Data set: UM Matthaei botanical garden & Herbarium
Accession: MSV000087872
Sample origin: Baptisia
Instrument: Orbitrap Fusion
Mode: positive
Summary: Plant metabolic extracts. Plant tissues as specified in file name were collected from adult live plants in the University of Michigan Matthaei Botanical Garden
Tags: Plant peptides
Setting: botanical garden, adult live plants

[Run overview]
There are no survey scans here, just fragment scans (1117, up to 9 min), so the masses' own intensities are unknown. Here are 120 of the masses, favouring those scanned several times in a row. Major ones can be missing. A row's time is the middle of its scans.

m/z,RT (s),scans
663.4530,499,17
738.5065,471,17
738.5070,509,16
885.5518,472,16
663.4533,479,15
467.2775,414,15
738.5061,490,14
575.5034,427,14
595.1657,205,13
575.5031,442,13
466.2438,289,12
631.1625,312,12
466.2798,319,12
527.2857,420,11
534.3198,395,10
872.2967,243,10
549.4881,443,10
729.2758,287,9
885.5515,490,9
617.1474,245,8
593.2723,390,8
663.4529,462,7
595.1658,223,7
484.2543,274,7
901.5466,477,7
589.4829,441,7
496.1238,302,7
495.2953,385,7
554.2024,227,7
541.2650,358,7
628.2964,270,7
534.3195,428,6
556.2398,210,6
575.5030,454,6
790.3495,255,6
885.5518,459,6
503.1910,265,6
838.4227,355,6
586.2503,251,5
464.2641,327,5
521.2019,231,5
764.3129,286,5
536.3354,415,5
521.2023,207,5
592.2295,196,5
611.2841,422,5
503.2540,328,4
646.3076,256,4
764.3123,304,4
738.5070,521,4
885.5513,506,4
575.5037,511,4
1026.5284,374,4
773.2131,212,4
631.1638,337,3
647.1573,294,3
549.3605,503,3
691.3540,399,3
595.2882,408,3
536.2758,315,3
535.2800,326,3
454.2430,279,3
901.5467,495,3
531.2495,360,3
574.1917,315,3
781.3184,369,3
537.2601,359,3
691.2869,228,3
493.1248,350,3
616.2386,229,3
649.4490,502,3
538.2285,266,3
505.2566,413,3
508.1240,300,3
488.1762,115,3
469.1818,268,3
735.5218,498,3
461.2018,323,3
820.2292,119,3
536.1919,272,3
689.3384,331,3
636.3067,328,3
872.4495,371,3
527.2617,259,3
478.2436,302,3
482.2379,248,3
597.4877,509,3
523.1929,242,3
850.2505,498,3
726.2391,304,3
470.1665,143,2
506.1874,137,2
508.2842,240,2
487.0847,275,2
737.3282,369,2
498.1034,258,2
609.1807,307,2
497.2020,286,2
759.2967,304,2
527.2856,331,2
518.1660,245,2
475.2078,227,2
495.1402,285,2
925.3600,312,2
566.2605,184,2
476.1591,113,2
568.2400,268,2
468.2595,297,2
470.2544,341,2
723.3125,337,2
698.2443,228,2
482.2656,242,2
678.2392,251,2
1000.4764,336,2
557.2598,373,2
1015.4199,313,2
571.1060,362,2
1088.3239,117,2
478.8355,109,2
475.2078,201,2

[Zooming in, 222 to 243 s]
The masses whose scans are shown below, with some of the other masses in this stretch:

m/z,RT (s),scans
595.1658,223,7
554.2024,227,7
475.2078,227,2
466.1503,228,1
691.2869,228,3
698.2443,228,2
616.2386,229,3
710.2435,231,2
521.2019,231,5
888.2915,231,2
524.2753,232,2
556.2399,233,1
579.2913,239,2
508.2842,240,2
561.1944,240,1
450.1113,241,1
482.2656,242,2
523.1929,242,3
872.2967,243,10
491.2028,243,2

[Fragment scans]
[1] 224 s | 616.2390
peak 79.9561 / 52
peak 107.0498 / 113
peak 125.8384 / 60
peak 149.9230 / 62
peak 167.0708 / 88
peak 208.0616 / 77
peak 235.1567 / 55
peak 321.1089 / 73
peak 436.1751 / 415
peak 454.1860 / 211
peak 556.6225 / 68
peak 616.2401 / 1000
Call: Ion formula probably C31H38NO12+. Estimated probability 0.61.
Annotated peaks:
- 616.2401: precursor
- 454.1860: C25H28NO7+
- 436.1751: C25H26NO6+
- 235.1567: C14H21NO2+•
- 167.0708: C9H11O3+
- 107.0498: C7H7O+

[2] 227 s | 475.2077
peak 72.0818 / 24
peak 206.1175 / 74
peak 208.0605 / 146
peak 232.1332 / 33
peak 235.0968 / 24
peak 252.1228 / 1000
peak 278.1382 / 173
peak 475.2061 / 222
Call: Ion C24H31N2O8+, likely [M+H]+ of C24H30N2O8; structure open. Estimated probability 0.88.
Annotated peaks:
- 475.2061: precursor
- 278.1382: C15H20NO4+
- 252.1228: C13H18NO4+
- 208.0605: C10H10NO4+
- 206.1175: C12H16NO2+

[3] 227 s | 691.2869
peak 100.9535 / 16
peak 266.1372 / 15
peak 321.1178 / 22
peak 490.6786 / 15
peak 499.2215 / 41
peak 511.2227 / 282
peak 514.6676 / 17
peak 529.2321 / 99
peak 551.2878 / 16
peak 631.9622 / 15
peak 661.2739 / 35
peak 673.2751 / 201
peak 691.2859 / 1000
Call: Formula candidates: C37H43N2O11+ 0.37. Losses from the precursor: H2O to 673.2751, C6H12O6 to 511.2227.

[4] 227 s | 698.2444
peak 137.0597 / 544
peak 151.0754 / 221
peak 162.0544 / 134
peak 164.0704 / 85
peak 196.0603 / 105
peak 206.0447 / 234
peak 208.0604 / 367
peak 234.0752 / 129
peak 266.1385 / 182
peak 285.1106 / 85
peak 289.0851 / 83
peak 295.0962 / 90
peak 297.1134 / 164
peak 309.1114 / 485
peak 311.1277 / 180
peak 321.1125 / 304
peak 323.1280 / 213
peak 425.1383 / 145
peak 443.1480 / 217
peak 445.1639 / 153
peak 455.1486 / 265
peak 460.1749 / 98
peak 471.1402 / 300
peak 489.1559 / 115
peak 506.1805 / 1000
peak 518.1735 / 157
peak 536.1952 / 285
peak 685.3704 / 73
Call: No annotation.

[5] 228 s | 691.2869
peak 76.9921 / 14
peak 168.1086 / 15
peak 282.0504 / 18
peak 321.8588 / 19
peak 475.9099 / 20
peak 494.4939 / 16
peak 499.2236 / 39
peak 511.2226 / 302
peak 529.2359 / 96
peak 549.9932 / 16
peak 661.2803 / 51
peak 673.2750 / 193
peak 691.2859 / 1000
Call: Losses from the precursor: H2O to 673.2750, C6H10O5 to 529.2359, C6H12O6 to 511.2226.

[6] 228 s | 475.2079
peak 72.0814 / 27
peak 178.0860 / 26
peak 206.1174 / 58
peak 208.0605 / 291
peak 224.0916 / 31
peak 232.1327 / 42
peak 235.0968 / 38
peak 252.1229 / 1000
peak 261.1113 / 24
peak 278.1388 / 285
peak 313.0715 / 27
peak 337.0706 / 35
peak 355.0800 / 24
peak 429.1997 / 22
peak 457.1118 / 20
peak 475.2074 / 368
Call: Ion C24H31N2O8+, likely [M+H]+ of C24H30N2O8; structure open. Estimated probability 0.86.
Annotated peaks:
- 475.2074: precursor
- 278.1388: C15H20NO4+
- 252.1229: C13H18NO4+
- 232.1327: C14H18NO2+
- 208.0605: C10H10NO4+
- 206.1174: C12H16NO2+

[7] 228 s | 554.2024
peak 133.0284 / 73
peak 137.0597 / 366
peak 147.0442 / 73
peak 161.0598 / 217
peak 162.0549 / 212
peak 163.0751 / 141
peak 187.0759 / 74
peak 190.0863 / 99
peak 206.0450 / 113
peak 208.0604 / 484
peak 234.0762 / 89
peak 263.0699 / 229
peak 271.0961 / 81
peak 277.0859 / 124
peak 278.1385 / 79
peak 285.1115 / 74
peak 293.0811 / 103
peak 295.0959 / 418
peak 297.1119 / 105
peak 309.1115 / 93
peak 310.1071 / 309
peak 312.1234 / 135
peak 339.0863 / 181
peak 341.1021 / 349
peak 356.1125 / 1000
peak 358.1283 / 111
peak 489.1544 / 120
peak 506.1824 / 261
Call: Ion C29H32NO10+, likely [M+H]+ of C29H31NO10; structure open. Estimated probability 0.99.
Annotated peaks:
- 506.1824: C28H28NO8+ (loss of CH4O2)
- 489.1544: C28H25O8+
- 358.1283: C19H20NO6+
- 356.1125: C19H18NO6+
- 341.1021: C19H17O6+
- 339.0863: C19H15O6+
- 312.1234: C18H18NO4+
- 310.1071: C18H16NO4+
- 309.1115: C19H17O4+
- 297.1119: C18H17O4+
- 295.0959: C18H15O4+
- 293.0811: C18H13O4+
- 285.1115: C17H17O4+
- 278.1385: C15H20NO4+
- 277.0859: C18H13O3+
- 271.0961: C16H15O4+
- 263.0699: C17H11O3+
- 234.0762: C12H12NO4+
- 208.0604: C10H10NO4+
- 206.0450: C10H8NO4+
- 190.0863: C11H12NO2+
- 187.0759: C12H11O2+
- 163.0751: C10H11O2+
- 162.0549: C9H8NO2+
- 161.0598: C10H9O2+
- 147.0442: C9H7O2+
- 137.0597: C8H9O2+
- 133.0284: C8H5O2+

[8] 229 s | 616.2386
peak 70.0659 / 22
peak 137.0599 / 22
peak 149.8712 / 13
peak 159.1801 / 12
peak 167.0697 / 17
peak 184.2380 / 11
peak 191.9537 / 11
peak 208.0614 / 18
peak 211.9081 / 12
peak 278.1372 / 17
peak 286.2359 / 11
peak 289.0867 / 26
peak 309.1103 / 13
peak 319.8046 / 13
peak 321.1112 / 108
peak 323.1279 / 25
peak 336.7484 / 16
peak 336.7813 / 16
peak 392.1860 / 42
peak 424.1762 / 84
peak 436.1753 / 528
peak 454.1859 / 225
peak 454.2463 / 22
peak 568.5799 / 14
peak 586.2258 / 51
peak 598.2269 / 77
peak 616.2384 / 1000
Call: Ion formula probably C31H38NO12+. Estimated probability 0.83.
Annotated peaks:
- 616.2384: precursor
- 598.2269: C31H36NO11+ (loss of H2O)
- 454.1859: C25H28NO7+
- 436.1753: C25H26NO6+
- 424.1762: C24H26NO6+
- 392.1860: C24H26NO4+
- 323.1279: C20H19O4+
- 321.1112: C20H17O4+
- 289.0867: C19H13O3+
- 137.0599: C8H9O2+
- 70.0659: C4H8N+

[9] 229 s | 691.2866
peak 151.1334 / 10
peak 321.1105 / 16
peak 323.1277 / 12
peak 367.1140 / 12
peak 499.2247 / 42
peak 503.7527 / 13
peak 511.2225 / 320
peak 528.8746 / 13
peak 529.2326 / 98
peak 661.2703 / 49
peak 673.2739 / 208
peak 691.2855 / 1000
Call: Formula candidates: C37H43N2O11+ 0.76. The first would be C37H42N2O11 as [M+H]+. If C37H43N2O11+: assigned ions: 673.2739 C37H41N2O10+, 529.2326 C31H33N2O6+, 511.2225 C31H31N2O5+, 499.2247 C30H31N2O5+. Losses from the precursor: C6H10O5 to 529.2326, C6H12O6 to 511.2225.

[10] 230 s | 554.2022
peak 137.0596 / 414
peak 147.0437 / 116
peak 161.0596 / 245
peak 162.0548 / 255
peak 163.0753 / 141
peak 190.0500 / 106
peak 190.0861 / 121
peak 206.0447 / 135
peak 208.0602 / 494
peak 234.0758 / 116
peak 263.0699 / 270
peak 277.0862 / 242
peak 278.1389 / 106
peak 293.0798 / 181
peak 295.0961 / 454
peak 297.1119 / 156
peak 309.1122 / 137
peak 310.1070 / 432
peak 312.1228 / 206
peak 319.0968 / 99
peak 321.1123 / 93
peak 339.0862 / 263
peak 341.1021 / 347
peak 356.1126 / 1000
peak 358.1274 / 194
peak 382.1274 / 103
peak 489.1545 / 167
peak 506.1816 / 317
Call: Ion C29H32NO10+, likely [M+H]+ of C29H31NO10; structure open. Estimated probability 0.99.
Annotated peaks:
- 506.1816: C28H28NO8+ (loss of CH4O2)
- 489.1545: C28H25O8+
- 382.1274: C21H20NO6+
- 358.1274: C19H20NO6+
- 356.1126: C19H18NO6+
- 341.1021: C19H17O6+
- 339.0862: C19H15O6+
- 321.1123: C20H17O4+
- 319.0968: C20H15O4+
- 312.1228: C18H18NO4+
- 310.1070: C18H16NO4+
- 309.1122: C19H17O4+
- 297.1119: C18H17O4+
- 295.0961: C18H15O4+
- 278.1389: C15H20NO4+
- 277.0862: C18H13O3+
- 263.0699: C17H11O3+
- 234.0758: C12H12NO4+
- 208.0602: C10H10NO4+
- 206.0447: C10H8NO4+
- 190.0861: C11H12NO2+
- 190.0500: C10H8NO3+
- 163.0753: C10H11O2+
- 162.0548: C9H8NO2+
- 161.0596: C10H9O2+
- 147.0437: C9H7O2+
- 137.0596: C8H9O2+

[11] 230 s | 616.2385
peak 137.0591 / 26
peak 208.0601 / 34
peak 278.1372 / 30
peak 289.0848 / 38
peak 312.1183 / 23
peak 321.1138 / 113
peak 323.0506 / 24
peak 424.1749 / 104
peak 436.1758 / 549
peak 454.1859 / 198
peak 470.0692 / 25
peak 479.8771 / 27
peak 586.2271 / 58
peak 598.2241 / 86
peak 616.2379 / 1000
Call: Ion formula probably C31H38NO12+. Estimated probability 0.83.
Annotated peaks:
- 616.2379: precursor
- 586.2271: C30H36NO11+ (loss of CH2O)
- 454.1859: C25H28NO7+
- 436.1758: C25H26NO6+
- 424.1749: C24H26NO6+
- 321.1138: C23H15NO+•
- 208.0601: C10H10NO4+
- 137.0591: C8H9O2+

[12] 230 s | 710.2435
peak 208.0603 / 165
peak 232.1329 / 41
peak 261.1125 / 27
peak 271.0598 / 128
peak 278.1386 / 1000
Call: Formula candidates: C36H40NO14+ 0.40.

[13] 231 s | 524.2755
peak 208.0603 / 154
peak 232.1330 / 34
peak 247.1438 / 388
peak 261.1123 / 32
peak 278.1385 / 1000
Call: Ion formula probably C29H38N3O6+. Estimated probability 0.80.
Annotated peaks:
- 278.1385: C15H20NO4+
- 247.1438: C14H19N2O2+
- 208.0603: C10H10NO4+

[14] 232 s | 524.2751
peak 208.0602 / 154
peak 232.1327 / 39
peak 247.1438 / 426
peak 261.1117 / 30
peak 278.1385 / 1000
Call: Ion formula probably C29H38N3O6+. Estimated probability 0.80.
Annotated peaks:
- 278.1385: C15H20NO4+
- 247.1438: C14H19N2O2+
- 208.0602: C10H10NO4+

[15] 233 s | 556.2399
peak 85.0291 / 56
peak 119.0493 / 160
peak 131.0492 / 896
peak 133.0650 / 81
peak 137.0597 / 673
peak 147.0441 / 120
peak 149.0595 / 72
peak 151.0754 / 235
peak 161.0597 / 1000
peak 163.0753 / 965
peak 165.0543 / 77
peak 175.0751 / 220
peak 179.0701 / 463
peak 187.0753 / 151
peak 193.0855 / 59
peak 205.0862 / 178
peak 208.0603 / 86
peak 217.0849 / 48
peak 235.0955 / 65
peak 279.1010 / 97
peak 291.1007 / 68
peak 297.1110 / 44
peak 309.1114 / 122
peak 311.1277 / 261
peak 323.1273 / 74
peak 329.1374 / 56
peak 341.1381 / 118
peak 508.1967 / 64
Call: Tentatively COc1cc(C(OC2OC(CO)C(O)C(O)C2O)C(CO)Oc2ccc(C=CCO)cc2OC)ccc1O or a related isomer (C26H34O12, [M+NH4]+). Estimated probability 0.53.
Annotated peaks:
- 329.1374: C19H21O5+
- 291.1007: C19H15O3+
- 279.1010: C18H15O3+
- 208.0603: C10H10NO4+
- 205.0862: C12H13O3+
- 193.0855: C11H13O3+
- 187.0753: C12H11O2+
- 179.0701: C10H11O3+
- 175.0751: C11H11O2+
- 165.0543: C9H9O3+
- 163.0753: C10H11O2+
- 161.0597: C10H9O2+
- 151.0754: C9H11O2+
- 149.0595: C9H9O2+
- 147.0441: C9H7O2+
- 137.0597: C8H9O2+
- 133.0650: C9H9O+
- 131.0492: C9H7O+
- 119.0493: C8H7O+
- 85.0291: C4H5O2+

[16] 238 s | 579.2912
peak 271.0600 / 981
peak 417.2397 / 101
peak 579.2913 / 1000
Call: Formula candidates: C29H43N2O10+ 0.30. Losses from the precursor: C6H10O5 to 417.2397.

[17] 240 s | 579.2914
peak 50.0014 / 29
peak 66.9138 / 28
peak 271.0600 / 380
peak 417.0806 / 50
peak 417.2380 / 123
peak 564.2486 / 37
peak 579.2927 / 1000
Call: Formula candidates: C29H43N2O10+ 0.13. Losses from the precursor: C6H10O5 to 417.2380.

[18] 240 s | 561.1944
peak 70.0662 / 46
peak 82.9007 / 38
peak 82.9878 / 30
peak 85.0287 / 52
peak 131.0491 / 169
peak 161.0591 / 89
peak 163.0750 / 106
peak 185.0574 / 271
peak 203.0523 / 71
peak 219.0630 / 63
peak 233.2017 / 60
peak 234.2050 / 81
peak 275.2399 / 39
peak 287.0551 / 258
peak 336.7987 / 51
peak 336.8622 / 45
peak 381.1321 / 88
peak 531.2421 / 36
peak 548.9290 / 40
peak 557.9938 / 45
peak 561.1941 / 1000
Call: Losses from the precursor: C6H12O6 to 381.1321. Small ions: 85.0287 C4H5O2+.

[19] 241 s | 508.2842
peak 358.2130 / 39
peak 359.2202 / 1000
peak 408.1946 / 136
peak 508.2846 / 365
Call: Formula candidates: C26H42N3O5S+ 0.33.

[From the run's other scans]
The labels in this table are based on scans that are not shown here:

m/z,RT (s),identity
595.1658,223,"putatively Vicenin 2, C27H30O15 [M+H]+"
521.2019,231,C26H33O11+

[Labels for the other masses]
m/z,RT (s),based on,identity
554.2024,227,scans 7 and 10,probably C29H31NO10 [M+H]+
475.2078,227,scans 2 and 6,probably C24H30N2O8 [M+H]+
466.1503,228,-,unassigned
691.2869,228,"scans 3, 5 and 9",unassigned
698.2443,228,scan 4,unassigned
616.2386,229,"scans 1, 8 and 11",tentatively C31H38NO12+
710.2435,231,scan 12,unassigned
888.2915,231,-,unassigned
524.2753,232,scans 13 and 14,tentatively C29H38N3O6+
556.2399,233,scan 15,"tentatively COc1cc(C(OC2OC(CO)C(O)C(O)C2O)C(CO)Oc2ccc(C=CCO)cc2OC)ccc1O or an isomer, C26H34O12 [M+NH4]+"
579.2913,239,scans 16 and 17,unassigned
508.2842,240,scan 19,unassigned
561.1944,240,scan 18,unassigned
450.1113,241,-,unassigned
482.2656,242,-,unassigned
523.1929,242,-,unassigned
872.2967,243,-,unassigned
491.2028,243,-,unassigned